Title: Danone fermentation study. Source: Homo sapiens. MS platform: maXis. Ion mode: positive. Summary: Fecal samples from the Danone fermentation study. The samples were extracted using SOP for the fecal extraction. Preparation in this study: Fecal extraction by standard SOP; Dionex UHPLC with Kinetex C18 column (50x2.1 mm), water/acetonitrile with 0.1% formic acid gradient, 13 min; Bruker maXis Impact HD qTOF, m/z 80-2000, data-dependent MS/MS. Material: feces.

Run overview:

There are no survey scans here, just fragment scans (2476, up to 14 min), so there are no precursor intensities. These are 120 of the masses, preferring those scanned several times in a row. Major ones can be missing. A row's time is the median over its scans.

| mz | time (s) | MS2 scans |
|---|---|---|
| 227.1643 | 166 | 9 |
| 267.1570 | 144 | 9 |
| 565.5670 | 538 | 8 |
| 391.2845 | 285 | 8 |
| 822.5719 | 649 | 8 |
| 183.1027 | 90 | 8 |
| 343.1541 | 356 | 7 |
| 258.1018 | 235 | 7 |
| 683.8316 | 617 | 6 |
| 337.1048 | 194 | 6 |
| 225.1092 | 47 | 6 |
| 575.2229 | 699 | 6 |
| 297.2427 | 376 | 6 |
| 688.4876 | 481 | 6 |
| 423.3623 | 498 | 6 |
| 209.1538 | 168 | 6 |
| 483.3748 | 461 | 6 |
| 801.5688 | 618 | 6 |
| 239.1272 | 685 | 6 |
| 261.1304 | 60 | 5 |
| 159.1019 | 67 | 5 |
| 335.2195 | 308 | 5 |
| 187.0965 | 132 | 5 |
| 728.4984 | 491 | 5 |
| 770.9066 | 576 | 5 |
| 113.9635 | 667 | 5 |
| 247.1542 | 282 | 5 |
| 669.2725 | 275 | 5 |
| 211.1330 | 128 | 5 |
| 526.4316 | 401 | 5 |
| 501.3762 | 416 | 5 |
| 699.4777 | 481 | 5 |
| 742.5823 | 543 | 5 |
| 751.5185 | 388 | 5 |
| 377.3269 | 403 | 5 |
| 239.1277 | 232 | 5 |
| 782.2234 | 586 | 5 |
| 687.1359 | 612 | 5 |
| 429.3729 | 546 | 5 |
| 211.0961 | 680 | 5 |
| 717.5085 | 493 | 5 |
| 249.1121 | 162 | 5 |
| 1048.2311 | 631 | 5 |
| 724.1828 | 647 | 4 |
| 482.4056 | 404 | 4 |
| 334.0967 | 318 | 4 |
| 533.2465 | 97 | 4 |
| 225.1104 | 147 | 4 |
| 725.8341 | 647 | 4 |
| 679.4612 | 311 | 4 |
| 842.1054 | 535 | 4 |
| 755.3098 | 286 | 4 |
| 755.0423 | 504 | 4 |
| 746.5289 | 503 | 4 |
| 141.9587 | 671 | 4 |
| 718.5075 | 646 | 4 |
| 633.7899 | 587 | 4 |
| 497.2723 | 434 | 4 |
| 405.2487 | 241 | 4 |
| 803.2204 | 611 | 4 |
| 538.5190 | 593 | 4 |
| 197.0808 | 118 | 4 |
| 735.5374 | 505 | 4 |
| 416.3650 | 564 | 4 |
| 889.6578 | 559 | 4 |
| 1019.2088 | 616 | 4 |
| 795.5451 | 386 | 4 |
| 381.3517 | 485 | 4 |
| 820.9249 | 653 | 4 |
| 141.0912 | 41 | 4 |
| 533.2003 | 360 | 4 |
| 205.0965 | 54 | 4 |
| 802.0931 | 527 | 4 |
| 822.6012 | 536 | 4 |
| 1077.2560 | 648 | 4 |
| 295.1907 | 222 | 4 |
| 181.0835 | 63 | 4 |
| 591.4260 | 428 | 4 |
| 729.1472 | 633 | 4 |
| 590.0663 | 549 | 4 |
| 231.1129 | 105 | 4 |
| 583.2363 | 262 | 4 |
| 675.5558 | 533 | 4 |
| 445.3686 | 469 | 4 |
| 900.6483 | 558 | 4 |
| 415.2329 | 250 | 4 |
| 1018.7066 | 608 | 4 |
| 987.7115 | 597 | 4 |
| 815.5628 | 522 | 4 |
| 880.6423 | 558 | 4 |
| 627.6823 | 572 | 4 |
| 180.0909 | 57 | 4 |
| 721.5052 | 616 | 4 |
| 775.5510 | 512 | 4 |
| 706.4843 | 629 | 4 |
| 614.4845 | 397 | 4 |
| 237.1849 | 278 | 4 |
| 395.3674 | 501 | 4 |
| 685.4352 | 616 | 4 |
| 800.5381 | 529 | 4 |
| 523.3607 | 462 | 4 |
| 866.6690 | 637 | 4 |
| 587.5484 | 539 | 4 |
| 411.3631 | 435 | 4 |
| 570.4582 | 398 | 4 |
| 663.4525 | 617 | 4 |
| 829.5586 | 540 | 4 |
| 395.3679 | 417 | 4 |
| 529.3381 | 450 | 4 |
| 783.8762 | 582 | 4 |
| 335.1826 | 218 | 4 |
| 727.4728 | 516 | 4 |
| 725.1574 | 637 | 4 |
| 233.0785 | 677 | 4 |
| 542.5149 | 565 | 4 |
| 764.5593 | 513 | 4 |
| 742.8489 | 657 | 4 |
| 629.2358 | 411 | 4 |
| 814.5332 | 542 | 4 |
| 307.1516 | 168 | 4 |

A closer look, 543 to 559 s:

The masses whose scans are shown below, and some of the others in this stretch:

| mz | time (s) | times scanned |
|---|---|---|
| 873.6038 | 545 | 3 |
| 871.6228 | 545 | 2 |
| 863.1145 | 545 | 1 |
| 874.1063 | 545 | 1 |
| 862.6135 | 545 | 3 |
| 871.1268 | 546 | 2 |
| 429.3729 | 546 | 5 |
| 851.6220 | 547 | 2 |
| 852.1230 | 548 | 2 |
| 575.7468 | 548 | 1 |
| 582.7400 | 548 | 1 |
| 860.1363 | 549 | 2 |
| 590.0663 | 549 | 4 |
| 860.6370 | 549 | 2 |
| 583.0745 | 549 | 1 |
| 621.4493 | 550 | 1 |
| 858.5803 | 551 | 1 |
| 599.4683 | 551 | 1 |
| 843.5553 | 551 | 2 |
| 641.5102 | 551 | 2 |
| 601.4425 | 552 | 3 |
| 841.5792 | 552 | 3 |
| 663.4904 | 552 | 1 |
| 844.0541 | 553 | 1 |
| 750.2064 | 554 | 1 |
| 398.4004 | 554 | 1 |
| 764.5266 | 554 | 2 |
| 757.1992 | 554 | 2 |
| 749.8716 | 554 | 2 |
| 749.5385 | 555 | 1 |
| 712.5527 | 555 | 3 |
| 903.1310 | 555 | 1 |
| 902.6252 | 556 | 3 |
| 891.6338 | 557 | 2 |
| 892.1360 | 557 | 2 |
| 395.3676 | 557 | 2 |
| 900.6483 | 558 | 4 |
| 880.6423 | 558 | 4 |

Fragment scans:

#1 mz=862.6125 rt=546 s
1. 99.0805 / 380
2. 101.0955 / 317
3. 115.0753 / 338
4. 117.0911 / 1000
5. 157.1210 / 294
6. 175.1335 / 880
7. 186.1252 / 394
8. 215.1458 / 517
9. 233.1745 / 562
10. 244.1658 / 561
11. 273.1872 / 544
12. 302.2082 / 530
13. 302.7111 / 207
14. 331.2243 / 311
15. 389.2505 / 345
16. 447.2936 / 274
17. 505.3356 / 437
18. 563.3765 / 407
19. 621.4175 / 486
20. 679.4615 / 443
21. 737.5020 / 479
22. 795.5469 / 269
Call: By mass alone: 117.0911 C6H13O2+, 115.0753 C6H11O2+, 99.0805 C6H11O+. No formula scored well. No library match.

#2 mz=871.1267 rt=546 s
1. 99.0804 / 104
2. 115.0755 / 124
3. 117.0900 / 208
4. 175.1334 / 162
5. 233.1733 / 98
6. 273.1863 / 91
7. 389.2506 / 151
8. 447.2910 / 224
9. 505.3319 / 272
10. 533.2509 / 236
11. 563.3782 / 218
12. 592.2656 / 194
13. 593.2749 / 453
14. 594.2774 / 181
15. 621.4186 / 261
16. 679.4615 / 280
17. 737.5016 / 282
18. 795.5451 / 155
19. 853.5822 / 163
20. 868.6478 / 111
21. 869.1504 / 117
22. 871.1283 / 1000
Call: By mass alone: 115.0755 C6H11O2+, 99.0804 C6H11O+. No formula scored well. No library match.

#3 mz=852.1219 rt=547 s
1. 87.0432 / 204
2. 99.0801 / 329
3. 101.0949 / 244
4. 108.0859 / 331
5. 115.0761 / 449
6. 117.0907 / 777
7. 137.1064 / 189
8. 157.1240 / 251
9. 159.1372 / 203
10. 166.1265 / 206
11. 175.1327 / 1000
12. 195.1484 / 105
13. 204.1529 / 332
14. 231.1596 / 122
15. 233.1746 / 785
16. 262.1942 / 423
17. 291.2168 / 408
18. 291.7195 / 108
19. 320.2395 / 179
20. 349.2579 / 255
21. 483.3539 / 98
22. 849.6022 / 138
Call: By mass alone: 137.1064 C8H13N2+, 87.0432 C4H7O2+. No formula scored well. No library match.

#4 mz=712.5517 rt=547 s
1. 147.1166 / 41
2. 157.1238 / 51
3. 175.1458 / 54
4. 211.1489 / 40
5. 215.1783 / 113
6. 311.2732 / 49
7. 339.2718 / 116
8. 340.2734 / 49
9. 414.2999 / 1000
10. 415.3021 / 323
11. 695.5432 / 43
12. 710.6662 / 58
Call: Tentatively CCCCCC=CCC=CCCCCCCCC(=O)OC1CCC2(C)C(CCC3C2CC(O)C2(C)C(C(C)CCC(=O)NCC(=O)O)CCC32)C1 or a related isomer (C44H73NO6, [M+H]+). A better scan would help confirm this.
Fragment ions:
  147.1166 C11H15+
  211.1489 C16H19+
  215.1783 C16H23+
  311.2732 C23H35+
  414.2999 C26H40NO3+

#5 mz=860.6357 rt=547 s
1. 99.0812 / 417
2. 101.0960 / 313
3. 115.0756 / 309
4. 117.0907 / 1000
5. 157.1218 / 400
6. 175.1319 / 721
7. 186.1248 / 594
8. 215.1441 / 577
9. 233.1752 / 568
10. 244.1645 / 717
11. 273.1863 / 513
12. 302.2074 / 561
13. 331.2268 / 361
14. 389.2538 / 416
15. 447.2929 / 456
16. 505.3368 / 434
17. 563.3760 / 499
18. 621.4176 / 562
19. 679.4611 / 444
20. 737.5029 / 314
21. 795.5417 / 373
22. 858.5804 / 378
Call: By mass alone: 115.0756 C6H11O2+, 101.0960 C6H13O+. No formula scored well. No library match.

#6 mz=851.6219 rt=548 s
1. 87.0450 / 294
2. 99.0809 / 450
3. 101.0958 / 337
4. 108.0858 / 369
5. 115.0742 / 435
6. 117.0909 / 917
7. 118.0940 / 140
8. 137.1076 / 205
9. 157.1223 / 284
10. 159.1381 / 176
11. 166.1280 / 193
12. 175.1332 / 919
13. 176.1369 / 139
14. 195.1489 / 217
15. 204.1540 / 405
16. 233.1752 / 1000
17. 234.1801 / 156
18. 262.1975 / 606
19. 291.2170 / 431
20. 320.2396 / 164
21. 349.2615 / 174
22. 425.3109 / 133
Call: By mass alone: 159.1381 C9H19O2+, 157.1223 C9H17O2+, 137.1076 C8H13N2+, 117.0909 C6H13O2+, 99.0809 C6H11O+. No formula scored well. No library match.

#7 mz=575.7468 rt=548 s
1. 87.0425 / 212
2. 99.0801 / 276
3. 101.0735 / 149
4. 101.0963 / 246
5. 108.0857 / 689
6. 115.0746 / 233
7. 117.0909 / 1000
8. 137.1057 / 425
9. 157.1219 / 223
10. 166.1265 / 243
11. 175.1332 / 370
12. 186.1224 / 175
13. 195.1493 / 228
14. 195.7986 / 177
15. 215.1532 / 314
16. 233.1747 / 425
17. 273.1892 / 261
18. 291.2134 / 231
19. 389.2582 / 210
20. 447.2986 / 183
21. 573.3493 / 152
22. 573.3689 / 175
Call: By mass alone: 117.0909 C6H13O2+, 101.0963 C6H13O+. No formula scored well. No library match.

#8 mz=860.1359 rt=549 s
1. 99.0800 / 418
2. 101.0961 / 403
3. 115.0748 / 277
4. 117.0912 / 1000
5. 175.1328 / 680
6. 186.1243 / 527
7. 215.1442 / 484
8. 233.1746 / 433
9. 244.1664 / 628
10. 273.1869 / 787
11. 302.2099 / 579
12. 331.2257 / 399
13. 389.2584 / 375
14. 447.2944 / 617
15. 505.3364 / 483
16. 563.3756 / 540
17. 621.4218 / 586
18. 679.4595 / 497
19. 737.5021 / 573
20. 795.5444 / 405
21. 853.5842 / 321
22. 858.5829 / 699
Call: By mass alone: 117.0912 C6H13O2+, 101.0961 C6H13O+. No formula scored well. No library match.

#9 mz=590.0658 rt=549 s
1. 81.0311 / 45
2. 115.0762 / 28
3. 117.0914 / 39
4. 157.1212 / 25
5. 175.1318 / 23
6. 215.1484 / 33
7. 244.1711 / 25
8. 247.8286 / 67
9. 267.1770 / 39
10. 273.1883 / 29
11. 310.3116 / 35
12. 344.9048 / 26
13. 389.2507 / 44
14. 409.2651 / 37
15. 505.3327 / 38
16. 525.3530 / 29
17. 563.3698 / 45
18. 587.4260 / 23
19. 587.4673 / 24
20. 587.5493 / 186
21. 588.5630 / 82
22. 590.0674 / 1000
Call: Likely inorganic or metal-containing ion. A better scan would help confirm this.

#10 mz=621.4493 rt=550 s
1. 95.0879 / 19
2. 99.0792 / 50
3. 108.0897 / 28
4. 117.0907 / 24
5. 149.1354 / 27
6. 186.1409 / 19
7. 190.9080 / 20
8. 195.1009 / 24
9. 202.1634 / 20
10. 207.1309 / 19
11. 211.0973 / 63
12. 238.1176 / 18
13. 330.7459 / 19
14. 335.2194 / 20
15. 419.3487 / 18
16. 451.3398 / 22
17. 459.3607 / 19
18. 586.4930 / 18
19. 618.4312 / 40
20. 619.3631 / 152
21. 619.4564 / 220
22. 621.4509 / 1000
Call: Best ion formula, uncertain: C38H62NaO5+. Another ion of the same compound would help confirm this.

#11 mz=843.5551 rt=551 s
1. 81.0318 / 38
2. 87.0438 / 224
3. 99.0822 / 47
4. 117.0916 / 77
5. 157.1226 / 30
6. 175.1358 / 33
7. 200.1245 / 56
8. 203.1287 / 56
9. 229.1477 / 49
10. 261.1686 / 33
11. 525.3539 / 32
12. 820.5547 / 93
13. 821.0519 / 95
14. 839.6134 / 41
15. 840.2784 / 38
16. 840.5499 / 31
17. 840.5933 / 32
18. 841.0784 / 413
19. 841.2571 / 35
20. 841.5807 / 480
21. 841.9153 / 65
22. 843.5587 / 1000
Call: By mass alone: 157.1226 C9H17O2+, 117.0916 C6H13O2+, 87.0438 C4H7O2+. No formula scored well. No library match.

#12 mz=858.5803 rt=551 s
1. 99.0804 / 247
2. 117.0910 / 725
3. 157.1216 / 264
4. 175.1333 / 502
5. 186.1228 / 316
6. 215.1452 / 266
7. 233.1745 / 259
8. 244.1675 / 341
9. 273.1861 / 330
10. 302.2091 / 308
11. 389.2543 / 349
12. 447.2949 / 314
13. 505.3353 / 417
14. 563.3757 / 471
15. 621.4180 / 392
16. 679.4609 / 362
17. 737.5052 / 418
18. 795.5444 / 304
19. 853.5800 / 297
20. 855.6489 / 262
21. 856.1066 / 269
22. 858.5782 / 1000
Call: By mass alone: 117.0910 C6H13O2+, 99.0804 C6H11O+. No formula scored well. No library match.

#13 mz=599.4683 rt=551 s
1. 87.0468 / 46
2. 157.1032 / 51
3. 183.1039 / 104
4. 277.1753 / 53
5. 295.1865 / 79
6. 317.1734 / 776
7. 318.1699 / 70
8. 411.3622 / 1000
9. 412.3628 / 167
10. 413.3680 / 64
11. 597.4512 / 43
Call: Best ion formula, uncertain: C38H63O5+. A better scan would help confirm this.
Fragment ions:
  317.1734 C19H25O4+
  411.3622 C29H47O+

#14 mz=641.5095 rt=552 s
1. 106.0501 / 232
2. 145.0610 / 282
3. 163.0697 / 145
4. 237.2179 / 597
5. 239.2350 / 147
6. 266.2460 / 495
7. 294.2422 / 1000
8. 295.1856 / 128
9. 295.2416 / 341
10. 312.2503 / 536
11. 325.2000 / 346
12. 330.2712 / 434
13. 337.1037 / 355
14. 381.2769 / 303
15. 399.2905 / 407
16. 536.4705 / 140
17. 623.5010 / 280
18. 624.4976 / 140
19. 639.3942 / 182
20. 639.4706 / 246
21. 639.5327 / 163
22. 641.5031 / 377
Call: C36H69N2O7+; most likely C36H68N2O7 as [M+H]+. No structure assigned.

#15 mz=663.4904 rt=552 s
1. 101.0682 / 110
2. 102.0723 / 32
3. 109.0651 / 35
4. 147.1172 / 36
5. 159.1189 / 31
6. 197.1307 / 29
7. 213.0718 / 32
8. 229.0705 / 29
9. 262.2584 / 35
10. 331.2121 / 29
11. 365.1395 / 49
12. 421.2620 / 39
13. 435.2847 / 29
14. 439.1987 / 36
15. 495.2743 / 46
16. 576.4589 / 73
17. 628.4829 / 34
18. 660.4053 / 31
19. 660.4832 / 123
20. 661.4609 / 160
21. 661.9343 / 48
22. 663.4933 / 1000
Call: Comes out with scan 14, and together they fit one molecule, C36H68N2O7, as [M+H]+ there and [M+Na]+ here. The ion is then C36H68N2NaO7+.

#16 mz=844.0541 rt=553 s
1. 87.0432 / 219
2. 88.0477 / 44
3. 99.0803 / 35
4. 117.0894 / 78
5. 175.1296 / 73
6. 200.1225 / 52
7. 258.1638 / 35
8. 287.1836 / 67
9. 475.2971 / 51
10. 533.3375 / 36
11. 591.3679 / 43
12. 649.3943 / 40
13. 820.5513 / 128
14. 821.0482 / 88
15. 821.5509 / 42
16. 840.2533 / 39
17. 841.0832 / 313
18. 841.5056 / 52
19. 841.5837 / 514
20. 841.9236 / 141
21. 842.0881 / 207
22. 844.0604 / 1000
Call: By mass alone: 99.0803 C6H11O+, 87.0432 C4H7O2+. No formula scored well. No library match.

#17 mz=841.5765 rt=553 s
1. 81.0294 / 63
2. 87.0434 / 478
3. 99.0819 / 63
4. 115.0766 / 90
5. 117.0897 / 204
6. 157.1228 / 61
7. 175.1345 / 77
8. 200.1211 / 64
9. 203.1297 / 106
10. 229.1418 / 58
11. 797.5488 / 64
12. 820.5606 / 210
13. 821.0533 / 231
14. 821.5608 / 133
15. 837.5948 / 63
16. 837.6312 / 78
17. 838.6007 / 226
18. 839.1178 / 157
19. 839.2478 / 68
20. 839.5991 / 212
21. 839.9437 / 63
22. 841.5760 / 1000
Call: By mass alone: 157.1228 C9H17O2+, 87.0434 C4H7O2+. No formula scored well. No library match.

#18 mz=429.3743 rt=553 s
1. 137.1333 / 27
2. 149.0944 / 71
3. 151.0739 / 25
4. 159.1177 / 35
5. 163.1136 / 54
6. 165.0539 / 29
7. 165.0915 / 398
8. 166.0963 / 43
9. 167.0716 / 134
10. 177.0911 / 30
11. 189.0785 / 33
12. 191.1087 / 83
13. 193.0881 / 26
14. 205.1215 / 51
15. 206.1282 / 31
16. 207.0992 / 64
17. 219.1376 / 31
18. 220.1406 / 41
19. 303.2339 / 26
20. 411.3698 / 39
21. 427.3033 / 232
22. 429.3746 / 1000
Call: Composition C29H49O2+; not identified further. A better scan would help confirm this.

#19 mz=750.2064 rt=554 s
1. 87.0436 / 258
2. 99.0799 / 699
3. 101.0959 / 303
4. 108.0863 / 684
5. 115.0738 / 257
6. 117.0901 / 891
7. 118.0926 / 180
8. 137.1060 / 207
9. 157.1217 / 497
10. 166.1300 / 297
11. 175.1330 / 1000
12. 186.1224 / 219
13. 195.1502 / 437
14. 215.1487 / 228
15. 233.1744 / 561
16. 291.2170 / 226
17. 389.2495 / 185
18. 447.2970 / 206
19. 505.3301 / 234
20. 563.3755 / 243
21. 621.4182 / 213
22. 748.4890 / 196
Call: By mass alone: 101.0959 C6H13O+, 87.0436 C4H7O2+. No formula scored well. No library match.

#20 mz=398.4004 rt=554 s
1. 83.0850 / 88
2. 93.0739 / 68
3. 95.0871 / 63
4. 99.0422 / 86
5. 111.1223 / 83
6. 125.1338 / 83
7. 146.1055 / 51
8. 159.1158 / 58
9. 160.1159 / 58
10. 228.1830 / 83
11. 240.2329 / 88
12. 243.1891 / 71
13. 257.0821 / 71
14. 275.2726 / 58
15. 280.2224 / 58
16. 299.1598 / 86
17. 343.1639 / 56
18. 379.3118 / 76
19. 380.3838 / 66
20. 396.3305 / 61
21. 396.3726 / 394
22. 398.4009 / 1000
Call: Best ion formula, uncertain: C25H52NO2+. A better scan would help confirm this.

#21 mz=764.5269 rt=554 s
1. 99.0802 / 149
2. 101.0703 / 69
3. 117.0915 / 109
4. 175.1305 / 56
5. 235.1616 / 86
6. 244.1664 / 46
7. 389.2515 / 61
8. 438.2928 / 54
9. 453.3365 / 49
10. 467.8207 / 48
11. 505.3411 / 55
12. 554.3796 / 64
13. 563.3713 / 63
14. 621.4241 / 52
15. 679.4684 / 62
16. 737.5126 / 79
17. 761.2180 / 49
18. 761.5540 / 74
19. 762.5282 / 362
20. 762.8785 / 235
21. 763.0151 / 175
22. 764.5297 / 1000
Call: Mass differences fit HCN to 737.5126. By mass alone: 117.0915 C6H13O2+, 101.0703 C4H9N2O+. No formula scored well. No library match.

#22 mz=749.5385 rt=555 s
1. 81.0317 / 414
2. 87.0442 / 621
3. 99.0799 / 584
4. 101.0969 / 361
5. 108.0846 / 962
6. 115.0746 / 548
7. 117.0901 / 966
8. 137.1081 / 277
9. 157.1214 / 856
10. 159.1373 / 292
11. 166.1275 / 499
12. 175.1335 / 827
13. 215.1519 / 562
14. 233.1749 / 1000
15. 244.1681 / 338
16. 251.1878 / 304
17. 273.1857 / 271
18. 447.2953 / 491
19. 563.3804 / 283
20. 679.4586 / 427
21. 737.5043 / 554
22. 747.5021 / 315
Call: By mass alone: 87.0442 C4H7O2+. No formula scored well. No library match.

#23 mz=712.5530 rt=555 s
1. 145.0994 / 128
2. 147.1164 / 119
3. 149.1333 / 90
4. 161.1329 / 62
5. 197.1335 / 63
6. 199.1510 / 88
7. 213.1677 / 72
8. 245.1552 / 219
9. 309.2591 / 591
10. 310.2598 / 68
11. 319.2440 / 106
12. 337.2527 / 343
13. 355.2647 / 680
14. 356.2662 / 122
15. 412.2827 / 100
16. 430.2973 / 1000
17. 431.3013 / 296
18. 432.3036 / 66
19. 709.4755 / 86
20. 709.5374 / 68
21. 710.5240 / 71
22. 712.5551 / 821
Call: By mass alone: 161.1329 C12H17+, 147.1164 C11H15+. No formula scored well. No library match.

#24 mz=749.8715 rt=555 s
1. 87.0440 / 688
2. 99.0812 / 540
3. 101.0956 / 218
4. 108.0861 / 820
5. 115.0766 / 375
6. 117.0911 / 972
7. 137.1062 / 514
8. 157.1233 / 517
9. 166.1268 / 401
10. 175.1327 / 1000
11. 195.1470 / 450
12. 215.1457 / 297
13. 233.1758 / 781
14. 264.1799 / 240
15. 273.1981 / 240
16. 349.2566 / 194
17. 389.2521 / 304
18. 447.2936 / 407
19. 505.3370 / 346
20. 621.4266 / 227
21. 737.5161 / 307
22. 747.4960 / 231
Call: By mass alone: 117.0911 C6H13O2+, 87.0440 C4H7O2+. No formula scored well. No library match.

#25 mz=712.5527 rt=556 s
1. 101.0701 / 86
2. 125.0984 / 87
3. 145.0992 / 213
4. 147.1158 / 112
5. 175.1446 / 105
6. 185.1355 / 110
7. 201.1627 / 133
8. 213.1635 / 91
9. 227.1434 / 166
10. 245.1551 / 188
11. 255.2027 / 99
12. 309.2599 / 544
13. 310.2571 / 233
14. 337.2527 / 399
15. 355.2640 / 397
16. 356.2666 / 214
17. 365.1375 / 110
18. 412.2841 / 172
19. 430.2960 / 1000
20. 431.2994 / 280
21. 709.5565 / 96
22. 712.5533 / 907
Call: C44H74NO6+; most likely C44H73NO6 as [M+H]+. No structure assigned. A better scan would help confirm this.
Chance of each structure for C44H73NO6 [M+H]+:
  CCCCCCCCC=CCCCCCCCC(=O)OC1CCC2(C)C(CCC3C2CC(=O)C2(C)C(C(C)CCC(=O)NCC(=O)O)CCC32)C1 (in silico) (0.12)
  none of these (0.88)
Fragment ions:
  147.1158 C11H15+
  201.1627 C15H21+
  213.1635 C16H21+
  227.1434 C16H19O+
  337.2527 C24H33O+
  355.2640 C24H35O2+
  412.2841 C26H38NO3+
  430.2960 C26H40NO4+
  712.5533 C44H74NO6+ (precursor)

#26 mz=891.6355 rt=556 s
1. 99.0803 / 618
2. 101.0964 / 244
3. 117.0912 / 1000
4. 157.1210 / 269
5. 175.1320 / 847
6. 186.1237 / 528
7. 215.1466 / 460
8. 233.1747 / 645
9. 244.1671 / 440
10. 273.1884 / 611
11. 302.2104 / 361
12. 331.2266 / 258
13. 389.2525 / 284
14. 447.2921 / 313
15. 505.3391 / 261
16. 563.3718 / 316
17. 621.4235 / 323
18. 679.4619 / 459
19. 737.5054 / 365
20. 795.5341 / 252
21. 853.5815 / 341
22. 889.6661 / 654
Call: By mass alone: 117.0912 C6H13O2+, 101.0964 C6H13O+, 99.0803 C6H11O+. No formula scored well. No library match.

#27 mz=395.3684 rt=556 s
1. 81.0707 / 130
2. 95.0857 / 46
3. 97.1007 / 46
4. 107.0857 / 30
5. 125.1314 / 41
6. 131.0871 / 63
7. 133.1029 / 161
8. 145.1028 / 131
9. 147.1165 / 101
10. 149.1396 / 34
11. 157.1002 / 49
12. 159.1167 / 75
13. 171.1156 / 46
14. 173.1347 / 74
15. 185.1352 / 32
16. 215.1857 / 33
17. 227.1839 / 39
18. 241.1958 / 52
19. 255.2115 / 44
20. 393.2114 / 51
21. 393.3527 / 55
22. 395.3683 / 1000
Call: Best ion formula, uncertain: C29H47+.

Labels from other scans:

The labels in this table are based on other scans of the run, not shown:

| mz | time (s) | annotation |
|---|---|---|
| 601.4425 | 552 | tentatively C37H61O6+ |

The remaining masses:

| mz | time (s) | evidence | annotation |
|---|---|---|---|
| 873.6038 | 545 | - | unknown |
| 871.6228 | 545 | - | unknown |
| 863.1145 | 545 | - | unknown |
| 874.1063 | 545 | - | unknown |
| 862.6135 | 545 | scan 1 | unknown |
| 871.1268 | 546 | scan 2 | unknown |
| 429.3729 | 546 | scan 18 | probably C29H49O2+ |
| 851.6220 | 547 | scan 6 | unknown |
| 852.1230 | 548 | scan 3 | unknown |
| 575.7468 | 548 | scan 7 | unknown |
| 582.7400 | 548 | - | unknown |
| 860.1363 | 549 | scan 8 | unknown |
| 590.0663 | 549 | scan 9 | probably an inorganic or metal-containing ion |
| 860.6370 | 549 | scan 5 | unknown |
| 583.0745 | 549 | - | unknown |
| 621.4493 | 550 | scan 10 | tentatively C38H62NaO5+ |
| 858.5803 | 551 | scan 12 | unknown |
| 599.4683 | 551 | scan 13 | tentatively C38H63O5+ |
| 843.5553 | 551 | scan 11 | unknown |
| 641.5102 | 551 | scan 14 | probably C36H68N2O7 [M+H]+ |
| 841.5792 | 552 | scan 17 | unknown |
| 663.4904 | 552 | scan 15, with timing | probably [M+Na]+ of the molecule that gives 641.5102 (C36H68N2O7) |
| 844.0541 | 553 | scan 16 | unknown |
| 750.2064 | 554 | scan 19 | unknown |
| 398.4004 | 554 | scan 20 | tentatively C25H52NO2+ |
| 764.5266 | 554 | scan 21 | unknown |
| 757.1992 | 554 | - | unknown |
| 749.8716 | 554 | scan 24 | unknown |
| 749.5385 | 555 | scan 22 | unknown |
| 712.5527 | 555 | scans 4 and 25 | tentatively CCCCCC=CCC=CCCCCCCCC(=O)OC1CCC2(C)C(CCC3C2CC(O)C2(C)C(C(C)CCC(=O)NCC(=O)O)CCC32)C1 or an isomer, C44H73NO6 [M+H]+ |
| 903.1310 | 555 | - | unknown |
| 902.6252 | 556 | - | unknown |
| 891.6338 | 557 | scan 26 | unknown |
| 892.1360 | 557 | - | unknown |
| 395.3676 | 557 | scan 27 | tentatively C29H47+ |
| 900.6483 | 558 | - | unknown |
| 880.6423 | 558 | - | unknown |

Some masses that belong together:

- At 551 s, 2 masses probably come from one molecule, C36H68N2O7: 641.5102 [M+H]+ and 663.4904 [M+Na]+.